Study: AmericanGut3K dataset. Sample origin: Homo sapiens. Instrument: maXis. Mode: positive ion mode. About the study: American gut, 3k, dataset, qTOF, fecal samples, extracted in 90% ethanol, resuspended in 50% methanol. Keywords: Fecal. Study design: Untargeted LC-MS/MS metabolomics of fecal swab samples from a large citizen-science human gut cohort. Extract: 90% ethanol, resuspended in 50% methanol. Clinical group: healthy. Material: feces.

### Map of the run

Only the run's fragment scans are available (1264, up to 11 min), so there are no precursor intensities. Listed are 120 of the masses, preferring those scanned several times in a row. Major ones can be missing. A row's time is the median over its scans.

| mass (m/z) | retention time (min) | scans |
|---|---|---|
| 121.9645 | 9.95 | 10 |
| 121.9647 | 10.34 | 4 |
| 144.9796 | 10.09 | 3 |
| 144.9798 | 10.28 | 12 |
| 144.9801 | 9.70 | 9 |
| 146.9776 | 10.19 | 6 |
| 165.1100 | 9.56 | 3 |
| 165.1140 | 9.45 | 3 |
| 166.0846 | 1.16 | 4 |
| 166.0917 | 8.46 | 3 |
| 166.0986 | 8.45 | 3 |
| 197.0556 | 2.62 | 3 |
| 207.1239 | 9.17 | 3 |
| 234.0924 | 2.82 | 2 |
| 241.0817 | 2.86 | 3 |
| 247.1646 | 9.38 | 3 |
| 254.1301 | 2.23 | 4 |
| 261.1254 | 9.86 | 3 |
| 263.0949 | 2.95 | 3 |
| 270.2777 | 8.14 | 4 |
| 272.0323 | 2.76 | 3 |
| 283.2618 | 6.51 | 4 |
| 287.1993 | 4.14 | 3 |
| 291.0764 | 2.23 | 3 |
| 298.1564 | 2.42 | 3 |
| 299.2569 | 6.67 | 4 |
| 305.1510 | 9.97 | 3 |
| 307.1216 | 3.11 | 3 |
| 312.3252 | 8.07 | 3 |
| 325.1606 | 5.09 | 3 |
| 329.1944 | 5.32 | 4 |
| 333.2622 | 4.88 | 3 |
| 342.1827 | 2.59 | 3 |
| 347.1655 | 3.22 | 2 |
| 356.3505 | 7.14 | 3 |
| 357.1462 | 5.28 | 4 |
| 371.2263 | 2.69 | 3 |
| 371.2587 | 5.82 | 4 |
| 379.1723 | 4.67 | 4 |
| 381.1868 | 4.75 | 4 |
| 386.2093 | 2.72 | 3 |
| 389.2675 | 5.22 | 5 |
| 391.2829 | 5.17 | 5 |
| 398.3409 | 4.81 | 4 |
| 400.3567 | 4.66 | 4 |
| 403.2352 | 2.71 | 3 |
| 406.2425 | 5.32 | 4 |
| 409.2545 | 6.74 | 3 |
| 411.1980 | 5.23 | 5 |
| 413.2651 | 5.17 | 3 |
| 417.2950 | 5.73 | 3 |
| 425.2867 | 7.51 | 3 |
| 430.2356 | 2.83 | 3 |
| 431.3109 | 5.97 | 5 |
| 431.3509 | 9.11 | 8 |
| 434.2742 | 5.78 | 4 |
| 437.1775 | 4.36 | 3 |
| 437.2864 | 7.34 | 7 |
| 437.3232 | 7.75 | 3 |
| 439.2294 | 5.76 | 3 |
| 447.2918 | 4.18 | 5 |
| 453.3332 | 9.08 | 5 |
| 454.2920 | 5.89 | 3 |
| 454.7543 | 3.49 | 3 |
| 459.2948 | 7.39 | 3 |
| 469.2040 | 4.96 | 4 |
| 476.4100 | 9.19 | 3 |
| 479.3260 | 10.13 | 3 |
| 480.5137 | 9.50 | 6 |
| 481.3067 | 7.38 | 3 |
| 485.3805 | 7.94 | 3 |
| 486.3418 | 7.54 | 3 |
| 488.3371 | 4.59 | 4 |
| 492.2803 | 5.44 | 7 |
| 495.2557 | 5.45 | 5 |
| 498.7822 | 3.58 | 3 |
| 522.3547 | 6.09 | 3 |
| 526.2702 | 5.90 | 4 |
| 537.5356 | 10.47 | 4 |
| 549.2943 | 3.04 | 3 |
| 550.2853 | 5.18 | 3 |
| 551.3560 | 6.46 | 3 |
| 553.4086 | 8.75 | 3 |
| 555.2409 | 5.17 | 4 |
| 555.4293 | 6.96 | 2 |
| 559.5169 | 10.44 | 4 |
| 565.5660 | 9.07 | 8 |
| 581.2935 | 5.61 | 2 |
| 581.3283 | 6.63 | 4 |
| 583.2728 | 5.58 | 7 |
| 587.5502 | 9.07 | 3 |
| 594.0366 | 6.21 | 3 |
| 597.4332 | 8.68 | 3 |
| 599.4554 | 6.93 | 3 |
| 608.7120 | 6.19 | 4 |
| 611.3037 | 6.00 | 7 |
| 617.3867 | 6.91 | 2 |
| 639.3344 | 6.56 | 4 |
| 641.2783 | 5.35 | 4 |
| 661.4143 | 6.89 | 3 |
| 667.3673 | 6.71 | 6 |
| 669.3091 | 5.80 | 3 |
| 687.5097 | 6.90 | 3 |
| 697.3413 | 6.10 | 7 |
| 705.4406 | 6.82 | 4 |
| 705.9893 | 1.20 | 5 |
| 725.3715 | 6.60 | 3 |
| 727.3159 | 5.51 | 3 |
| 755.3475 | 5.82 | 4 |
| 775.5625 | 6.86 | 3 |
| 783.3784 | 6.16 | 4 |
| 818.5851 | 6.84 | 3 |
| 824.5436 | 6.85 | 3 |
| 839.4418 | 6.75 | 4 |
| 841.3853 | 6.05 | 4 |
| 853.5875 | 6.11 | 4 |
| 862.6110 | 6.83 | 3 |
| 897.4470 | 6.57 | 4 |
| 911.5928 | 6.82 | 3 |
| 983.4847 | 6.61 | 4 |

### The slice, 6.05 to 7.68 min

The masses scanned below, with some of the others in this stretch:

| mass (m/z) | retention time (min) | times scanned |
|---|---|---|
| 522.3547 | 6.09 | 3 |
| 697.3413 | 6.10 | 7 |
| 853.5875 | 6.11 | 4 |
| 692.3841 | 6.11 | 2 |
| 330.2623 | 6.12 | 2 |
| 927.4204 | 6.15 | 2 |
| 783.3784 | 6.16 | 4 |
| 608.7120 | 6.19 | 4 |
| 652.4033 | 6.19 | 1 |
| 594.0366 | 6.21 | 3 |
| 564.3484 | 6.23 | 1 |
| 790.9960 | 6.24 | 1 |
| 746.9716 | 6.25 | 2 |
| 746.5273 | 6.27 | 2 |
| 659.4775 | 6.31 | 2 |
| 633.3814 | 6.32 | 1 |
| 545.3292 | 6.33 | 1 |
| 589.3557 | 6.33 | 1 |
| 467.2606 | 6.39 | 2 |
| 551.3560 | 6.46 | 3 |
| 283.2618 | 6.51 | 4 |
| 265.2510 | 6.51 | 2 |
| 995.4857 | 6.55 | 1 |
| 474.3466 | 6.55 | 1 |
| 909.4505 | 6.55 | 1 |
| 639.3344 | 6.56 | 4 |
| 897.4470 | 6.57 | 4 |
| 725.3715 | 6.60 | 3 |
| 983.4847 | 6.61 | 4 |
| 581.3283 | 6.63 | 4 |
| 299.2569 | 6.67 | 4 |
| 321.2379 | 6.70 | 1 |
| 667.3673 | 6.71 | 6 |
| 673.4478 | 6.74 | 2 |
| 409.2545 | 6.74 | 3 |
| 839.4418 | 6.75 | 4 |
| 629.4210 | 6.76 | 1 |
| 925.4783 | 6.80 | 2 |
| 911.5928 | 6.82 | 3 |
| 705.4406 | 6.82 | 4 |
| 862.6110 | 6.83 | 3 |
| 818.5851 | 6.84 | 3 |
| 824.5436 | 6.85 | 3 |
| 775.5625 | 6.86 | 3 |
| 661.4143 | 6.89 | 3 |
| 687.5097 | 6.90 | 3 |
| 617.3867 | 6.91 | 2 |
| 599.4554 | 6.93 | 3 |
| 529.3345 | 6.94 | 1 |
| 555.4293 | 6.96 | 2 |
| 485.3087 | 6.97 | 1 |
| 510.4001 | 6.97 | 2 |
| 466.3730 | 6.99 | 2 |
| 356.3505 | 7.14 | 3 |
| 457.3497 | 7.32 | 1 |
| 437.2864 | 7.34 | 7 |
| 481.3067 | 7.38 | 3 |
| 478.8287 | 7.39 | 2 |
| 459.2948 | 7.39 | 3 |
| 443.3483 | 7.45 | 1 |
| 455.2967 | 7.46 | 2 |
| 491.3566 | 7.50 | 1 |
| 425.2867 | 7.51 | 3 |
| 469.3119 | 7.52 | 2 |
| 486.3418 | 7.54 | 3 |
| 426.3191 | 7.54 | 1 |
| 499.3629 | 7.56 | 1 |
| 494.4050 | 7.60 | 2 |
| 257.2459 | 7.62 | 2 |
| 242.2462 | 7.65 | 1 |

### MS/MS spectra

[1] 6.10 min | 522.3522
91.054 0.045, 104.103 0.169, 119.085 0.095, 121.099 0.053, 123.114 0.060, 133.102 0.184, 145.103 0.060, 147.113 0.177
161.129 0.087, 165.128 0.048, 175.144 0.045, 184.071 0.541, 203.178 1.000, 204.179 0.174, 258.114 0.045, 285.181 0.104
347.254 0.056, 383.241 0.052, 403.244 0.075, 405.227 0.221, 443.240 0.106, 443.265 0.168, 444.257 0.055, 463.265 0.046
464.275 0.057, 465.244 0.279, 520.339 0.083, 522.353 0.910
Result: The ion is C26H53NO7P+. A better scan would help confirm this.

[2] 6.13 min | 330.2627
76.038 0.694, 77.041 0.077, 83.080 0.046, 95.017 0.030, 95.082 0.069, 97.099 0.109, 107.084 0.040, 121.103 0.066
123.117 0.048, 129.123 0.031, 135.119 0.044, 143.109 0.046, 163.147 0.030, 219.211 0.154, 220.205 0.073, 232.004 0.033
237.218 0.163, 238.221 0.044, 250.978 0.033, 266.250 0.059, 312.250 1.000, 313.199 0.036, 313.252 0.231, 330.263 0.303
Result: The ion is C18H36NO4+. A better scan would help confirm this.

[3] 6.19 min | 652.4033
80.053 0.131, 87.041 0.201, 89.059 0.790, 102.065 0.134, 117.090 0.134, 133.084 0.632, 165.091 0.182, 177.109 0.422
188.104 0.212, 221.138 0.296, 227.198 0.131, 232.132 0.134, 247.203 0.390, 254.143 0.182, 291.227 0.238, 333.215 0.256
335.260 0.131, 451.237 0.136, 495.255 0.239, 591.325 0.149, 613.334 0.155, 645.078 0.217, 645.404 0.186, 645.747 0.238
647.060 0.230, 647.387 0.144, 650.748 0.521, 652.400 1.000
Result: Ion formula probably C35H58NO10+. The call may need more than this one scan.

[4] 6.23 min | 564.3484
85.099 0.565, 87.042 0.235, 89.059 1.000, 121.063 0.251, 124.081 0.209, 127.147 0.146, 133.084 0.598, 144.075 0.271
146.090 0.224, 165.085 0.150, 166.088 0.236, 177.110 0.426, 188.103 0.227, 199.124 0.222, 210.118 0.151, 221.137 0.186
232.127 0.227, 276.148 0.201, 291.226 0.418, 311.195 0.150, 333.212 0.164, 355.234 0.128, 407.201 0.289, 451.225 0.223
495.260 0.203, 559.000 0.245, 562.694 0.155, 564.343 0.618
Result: Small ions: 127.147 C9H19+, 89.059 C4H9O2+. Often a marker: 89.059 (polyethylene glycol unit); isomers are possible. Formula: undetermined. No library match.

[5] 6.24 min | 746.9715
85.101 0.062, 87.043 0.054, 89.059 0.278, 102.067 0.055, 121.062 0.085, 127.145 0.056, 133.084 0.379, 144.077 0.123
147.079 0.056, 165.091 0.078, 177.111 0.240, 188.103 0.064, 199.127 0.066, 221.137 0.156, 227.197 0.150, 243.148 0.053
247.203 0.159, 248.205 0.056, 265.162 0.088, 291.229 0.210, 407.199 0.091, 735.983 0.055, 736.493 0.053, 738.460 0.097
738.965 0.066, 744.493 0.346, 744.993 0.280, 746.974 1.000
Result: Small ions: 89.059 C4H9O2+, 85.101 C6H13+. Often a marker: 89.059 (polyethylene glycol unit); isomers are possible. Formula: undetermined. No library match.

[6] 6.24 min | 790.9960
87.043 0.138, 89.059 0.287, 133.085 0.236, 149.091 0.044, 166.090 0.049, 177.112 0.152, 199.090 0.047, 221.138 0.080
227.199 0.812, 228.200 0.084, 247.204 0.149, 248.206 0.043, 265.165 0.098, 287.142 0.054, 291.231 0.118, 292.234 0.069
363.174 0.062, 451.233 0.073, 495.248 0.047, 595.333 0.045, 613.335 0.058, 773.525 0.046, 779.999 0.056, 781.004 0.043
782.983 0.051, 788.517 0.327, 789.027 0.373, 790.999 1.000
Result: Small ions: 149.091 C5H13N2O3+, 89.059 C4H9O2+. Often a marker: 89.059 (polyethylene glycol unit); isomers are possible. Formula: undetermined. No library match.

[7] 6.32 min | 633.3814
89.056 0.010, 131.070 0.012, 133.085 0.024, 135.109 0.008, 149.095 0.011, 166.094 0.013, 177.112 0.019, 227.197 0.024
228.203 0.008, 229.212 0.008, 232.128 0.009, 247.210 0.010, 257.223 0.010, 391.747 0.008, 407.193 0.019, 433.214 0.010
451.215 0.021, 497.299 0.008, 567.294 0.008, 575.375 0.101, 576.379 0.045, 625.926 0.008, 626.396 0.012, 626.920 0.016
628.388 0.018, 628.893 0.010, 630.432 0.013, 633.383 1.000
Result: [M+Na]+ of C30H58O12; a weak lead is CCCCCCCCCCCC(=O)OCCOCCOCCOCCOCCOCCOCCOCCOCC(=O)O or something close to it. This ion alone may not settle the call.
Annotated peaks: 131.070: C6H11O3+ | 133.085: C6H13O3+ | 149.095: C10H13O+ | 177.112: C8H17O4+ | 633.383: C30H58NaO12+ precursor

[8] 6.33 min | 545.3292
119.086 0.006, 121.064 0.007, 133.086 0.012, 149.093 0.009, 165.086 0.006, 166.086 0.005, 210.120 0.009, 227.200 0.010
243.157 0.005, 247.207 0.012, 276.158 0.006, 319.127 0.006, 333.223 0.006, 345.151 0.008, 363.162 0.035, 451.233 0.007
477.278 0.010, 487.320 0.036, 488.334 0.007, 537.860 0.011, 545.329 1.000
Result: [M+Na]+ of C26H50O10; a weak lead is polysorbate 20, CCCCCCCCCCCC(=O)OCCOCC(OCCO)C1OCC(OCCO)C1OCCO or something close to it.
Annotated peaks: 119.086: C9H11+ | 121.064: C8H9O+ | 133.086: C6H13O3+ | 149.093: C8H14NaO+ | 227.200: C14H27O2+ | 247.207: C17H27O+ | 345.151: C14H26NaO8+ | 487.320: C24H48NaO8+ loss of C2H2O2 | 545.329: C26H50NaO10+ precursor

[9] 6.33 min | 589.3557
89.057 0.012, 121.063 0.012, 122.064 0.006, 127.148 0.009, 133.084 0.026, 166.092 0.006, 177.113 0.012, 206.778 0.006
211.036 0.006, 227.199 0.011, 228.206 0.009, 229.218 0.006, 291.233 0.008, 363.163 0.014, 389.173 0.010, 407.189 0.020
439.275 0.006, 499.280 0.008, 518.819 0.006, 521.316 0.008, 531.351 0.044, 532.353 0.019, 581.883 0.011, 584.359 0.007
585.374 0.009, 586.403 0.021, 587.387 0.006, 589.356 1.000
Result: The ion is C28H54NaO11+. A better scan would help confirm this.

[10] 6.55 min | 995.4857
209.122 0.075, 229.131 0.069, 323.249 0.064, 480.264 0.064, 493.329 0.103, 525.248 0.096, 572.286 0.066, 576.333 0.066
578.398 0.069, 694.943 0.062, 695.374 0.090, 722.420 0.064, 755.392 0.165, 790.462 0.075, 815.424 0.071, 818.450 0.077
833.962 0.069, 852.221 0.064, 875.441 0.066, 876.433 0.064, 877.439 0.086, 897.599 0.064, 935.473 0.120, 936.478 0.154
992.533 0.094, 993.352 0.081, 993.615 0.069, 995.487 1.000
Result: Ion formula probably C48H76NaO20+. A better scan would help confirm this.

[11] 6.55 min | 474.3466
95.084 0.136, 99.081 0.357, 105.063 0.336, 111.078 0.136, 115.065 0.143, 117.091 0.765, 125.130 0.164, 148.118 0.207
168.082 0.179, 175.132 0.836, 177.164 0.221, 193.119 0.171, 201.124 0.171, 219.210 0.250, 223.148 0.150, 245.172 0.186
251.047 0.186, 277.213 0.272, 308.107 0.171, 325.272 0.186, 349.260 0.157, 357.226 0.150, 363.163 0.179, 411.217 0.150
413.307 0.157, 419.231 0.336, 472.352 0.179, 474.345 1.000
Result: Small ions: 99.081 C6H11O+. Formula: undetermined. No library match.

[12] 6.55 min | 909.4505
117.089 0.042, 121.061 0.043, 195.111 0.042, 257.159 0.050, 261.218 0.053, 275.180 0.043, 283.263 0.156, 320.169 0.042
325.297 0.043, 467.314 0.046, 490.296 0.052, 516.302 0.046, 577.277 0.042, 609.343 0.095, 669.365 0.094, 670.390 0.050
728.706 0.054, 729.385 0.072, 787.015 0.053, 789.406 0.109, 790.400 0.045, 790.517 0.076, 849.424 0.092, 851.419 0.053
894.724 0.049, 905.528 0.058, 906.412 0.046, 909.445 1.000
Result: Ion formula probably C44H70NaO18+. A better scan would help confirm this.
Annotated peaks: 121.061: C6H10NaO+ | 261.218: C16H30NaO+ | 275.180: C21H23+ | 283.263: C18H35O2+ | 516.302: C28H45NaO7+• | 790.400: C38H62O17+• | 909.445: C44H70NaO18+ precursor

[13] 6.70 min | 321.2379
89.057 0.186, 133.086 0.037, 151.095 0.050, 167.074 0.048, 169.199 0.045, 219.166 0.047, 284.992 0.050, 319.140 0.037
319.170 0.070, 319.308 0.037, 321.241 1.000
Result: Ion formula probably C18H34NaO3+. A better scan would help confirm this.

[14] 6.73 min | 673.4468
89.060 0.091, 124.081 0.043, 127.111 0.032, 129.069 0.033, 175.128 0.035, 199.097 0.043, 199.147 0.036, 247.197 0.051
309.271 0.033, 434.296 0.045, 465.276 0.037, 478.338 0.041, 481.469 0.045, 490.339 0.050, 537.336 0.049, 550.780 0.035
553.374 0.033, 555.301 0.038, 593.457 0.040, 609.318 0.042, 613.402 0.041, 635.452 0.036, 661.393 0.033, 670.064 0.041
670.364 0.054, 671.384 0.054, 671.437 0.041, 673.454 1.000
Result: Ion formula probably C36H65O11+. A better scan would help confirm this.

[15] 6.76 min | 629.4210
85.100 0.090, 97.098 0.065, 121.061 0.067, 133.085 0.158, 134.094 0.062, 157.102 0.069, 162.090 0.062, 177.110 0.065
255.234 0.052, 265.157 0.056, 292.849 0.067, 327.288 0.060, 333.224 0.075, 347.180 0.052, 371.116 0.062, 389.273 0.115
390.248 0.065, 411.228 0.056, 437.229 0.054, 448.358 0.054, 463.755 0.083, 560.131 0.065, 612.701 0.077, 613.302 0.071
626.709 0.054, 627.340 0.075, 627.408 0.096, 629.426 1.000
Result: Ion formula probably C34H61O10+. A better scan would help confirm this.

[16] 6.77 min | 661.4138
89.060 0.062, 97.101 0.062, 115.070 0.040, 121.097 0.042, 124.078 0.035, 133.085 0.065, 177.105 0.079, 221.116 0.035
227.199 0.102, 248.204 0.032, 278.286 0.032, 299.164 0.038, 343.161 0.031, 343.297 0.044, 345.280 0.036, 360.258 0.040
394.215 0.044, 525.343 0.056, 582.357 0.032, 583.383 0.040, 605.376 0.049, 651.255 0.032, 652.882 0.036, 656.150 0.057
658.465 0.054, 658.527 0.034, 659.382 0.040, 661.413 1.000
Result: Ion formula probably C34H61O12+. A better scan would help confirm this.

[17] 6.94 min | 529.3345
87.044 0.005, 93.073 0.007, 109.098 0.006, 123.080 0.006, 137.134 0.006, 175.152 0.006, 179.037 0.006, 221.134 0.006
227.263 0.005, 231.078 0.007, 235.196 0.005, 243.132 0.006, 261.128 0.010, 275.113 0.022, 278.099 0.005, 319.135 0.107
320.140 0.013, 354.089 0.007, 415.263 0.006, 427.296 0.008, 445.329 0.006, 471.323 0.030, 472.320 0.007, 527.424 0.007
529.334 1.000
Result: Likely formula C26H50O9 ([M+Na]+, ion C26H50NaO9+). This ion alone may not settle the call.
Annotated peaks: 87.044: C4H7O2+ | 123.080: C8H11O+ | 275.113: C12H19O7+ | 319.135: C12H24NaO8+ | 529.334: C26H50NaO9+ precursor

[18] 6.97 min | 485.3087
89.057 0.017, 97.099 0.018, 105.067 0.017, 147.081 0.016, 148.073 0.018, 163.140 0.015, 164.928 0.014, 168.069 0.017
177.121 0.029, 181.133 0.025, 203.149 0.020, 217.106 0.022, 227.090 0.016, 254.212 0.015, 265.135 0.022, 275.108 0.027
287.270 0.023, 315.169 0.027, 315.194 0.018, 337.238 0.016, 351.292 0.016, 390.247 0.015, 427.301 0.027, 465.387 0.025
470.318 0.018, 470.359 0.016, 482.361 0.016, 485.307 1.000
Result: Ion formula probably C24H46NaO8+. A better scan would help confirm this.

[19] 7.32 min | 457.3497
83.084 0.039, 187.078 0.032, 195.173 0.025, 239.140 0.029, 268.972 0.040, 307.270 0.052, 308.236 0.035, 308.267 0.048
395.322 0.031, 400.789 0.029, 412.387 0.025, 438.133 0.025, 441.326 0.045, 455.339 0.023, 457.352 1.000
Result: Ion formula probably C26H49O6+. A better scan would help confirm this.

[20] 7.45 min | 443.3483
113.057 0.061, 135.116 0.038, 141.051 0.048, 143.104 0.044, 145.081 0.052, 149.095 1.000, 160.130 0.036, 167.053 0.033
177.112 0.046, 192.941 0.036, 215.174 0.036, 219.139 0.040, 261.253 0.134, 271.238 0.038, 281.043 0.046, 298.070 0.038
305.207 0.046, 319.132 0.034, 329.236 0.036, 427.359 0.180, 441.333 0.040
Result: Tentative formulas, best first: C24H47N2O5+, score 0.29. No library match.

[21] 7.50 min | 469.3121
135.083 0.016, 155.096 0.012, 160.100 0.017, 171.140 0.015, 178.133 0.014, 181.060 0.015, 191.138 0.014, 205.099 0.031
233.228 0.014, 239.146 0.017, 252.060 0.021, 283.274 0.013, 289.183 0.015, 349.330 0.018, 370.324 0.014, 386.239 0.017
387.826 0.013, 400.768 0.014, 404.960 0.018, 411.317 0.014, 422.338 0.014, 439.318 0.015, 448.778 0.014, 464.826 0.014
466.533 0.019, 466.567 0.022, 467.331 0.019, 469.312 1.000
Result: Ion formula probably C24H46NaO7+. This ion alone may not settle the call.

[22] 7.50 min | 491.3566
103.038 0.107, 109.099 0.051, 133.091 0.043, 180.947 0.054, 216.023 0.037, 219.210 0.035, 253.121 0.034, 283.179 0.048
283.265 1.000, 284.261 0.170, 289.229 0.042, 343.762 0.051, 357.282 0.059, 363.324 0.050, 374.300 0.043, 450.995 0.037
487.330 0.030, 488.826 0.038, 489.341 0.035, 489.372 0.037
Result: The ion is C26H51O8+. A better scan would help confirm this.

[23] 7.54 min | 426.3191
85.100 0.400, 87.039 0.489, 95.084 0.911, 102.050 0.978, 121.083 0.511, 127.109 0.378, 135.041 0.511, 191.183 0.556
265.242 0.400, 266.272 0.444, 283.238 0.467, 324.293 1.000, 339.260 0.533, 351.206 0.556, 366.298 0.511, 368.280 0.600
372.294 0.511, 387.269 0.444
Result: Ion formula probably C24H44NO5+. A better scan would help confirm this.

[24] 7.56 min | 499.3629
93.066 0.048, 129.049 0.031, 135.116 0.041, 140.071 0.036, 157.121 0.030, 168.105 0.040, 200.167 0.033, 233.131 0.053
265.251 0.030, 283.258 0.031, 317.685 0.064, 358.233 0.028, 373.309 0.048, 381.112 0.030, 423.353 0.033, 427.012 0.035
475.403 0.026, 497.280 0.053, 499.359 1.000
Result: Ion formula probably C26H52NaO7+. This ion alone may not settle the call.

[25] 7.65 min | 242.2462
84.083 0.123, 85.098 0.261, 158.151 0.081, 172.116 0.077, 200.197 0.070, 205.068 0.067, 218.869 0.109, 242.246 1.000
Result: The ion is C15H32NO+. A better scan would help confirm this.

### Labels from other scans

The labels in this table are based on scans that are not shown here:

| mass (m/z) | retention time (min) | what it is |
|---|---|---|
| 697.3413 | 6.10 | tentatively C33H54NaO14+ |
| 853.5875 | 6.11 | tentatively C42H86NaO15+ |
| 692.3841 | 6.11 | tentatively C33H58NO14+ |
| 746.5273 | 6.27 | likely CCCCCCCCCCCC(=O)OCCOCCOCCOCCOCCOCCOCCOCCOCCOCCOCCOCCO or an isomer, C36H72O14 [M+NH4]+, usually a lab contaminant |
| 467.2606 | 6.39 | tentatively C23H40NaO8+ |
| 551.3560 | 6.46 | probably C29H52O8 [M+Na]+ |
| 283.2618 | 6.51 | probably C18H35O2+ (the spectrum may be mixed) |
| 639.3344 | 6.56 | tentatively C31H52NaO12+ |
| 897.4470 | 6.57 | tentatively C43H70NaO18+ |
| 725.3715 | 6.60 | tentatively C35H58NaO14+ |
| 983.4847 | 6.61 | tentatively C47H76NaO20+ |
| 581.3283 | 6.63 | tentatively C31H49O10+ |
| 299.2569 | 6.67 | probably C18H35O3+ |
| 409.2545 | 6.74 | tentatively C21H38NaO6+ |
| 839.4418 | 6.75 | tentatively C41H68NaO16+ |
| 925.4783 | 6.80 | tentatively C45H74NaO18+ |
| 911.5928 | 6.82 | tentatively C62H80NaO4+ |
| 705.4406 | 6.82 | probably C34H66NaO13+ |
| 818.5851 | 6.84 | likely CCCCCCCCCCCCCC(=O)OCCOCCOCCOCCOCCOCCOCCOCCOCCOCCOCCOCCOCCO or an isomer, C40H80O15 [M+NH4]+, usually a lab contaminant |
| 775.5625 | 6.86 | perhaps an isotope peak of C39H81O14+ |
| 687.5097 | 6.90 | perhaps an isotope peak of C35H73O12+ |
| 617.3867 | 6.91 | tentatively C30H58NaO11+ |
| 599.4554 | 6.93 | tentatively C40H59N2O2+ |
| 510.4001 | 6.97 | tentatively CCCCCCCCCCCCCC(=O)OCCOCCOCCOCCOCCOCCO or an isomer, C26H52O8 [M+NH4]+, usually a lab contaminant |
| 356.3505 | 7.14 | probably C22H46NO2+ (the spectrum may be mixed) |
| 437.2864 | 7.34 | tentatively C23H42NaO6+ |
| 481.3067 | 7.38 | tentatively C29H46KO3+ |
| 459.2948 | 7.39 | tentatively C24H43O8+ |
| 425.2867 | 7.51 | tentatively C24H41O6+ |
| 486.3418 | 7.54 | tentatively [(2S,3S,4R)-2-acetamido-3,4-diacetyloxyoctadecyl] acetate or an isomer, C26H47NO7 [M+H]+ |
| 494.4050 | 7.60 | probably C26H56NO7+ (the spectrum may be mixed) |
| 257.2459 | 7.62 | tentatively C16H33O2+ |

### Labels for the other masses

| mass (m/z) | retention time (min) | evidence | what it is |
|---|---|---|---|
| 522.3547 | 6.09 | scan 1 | probably C26H53NO7P+ |
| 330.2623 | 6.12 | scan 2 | probably C18H36NO4+ |
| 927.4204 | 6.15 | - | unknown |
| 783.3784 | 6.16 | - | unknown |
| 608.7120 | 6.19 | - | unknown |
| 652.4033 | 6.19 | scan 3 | tentatively C35H58NO10+ |
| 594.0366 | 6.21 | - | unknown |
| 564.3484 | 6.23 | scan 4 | unknown |
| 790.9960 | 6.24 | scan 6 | unknown |
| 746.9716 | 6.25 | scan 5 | unknown |
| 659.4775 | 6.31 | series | probably an ethoxylated polymer, in a series 44.026 Da apart in neutral mass |
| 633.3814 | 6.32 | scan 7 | tentatively CCCCCCCCCCCC(=O)OCCOCCOCCOCCOCCOCCOCCOCCOCC(=O)O or an isomer, C30H58O12 [M+Na]+, usually a lab contaminant |
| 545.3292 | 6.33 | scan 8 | tentatively polysorbate 20 or an isomer, C26H50O10 [M+Na]+, usually a lab contaminant |
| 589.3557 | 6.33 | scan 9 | probably C28H54NaO11+ |
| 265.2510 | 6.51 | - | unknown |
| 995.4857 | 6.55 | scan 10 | tentatively C48H76NaO20+ |
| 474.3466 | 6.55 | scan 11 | unknown |
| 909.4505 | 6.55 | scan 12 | tentatively C44H70NaO18+ |
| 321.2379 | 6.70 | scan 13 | tentatively C18H34NaO3+ |
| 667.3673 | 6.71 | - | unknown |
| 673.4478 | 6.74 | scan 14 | tentatively C36H65O11+ |
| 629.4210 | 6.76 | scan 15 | tentatively C34H61O10+ |
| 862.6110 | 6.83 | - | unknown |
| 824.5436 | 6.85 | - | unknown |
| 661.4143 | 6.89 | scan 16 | tentatively C34H61O12+ |
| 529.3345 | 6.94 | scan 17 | probably C26H50O9 [M+Na]+ |
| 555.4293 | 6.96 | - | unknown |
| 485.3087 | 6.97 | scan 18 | tentatively C24H46NaO8+ |
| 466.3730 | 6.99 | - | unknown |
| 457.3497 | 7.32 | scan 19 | tentatively C26H49O6+ |
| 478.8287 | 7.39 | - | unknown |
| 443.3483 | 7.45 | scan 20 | unknown |
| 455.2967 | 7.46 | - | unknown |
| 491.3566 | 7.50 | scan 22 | probably C26H51O8+ |
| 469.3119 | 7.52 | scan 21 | tentatively C24H46NaO7+ |
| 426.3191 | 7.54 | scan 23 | tentatively C24H44NO5+ |
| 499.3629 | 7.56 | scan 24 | tentatively C26H52NaO7+ |
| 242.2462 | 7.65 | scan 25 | probably C15H32NO+ |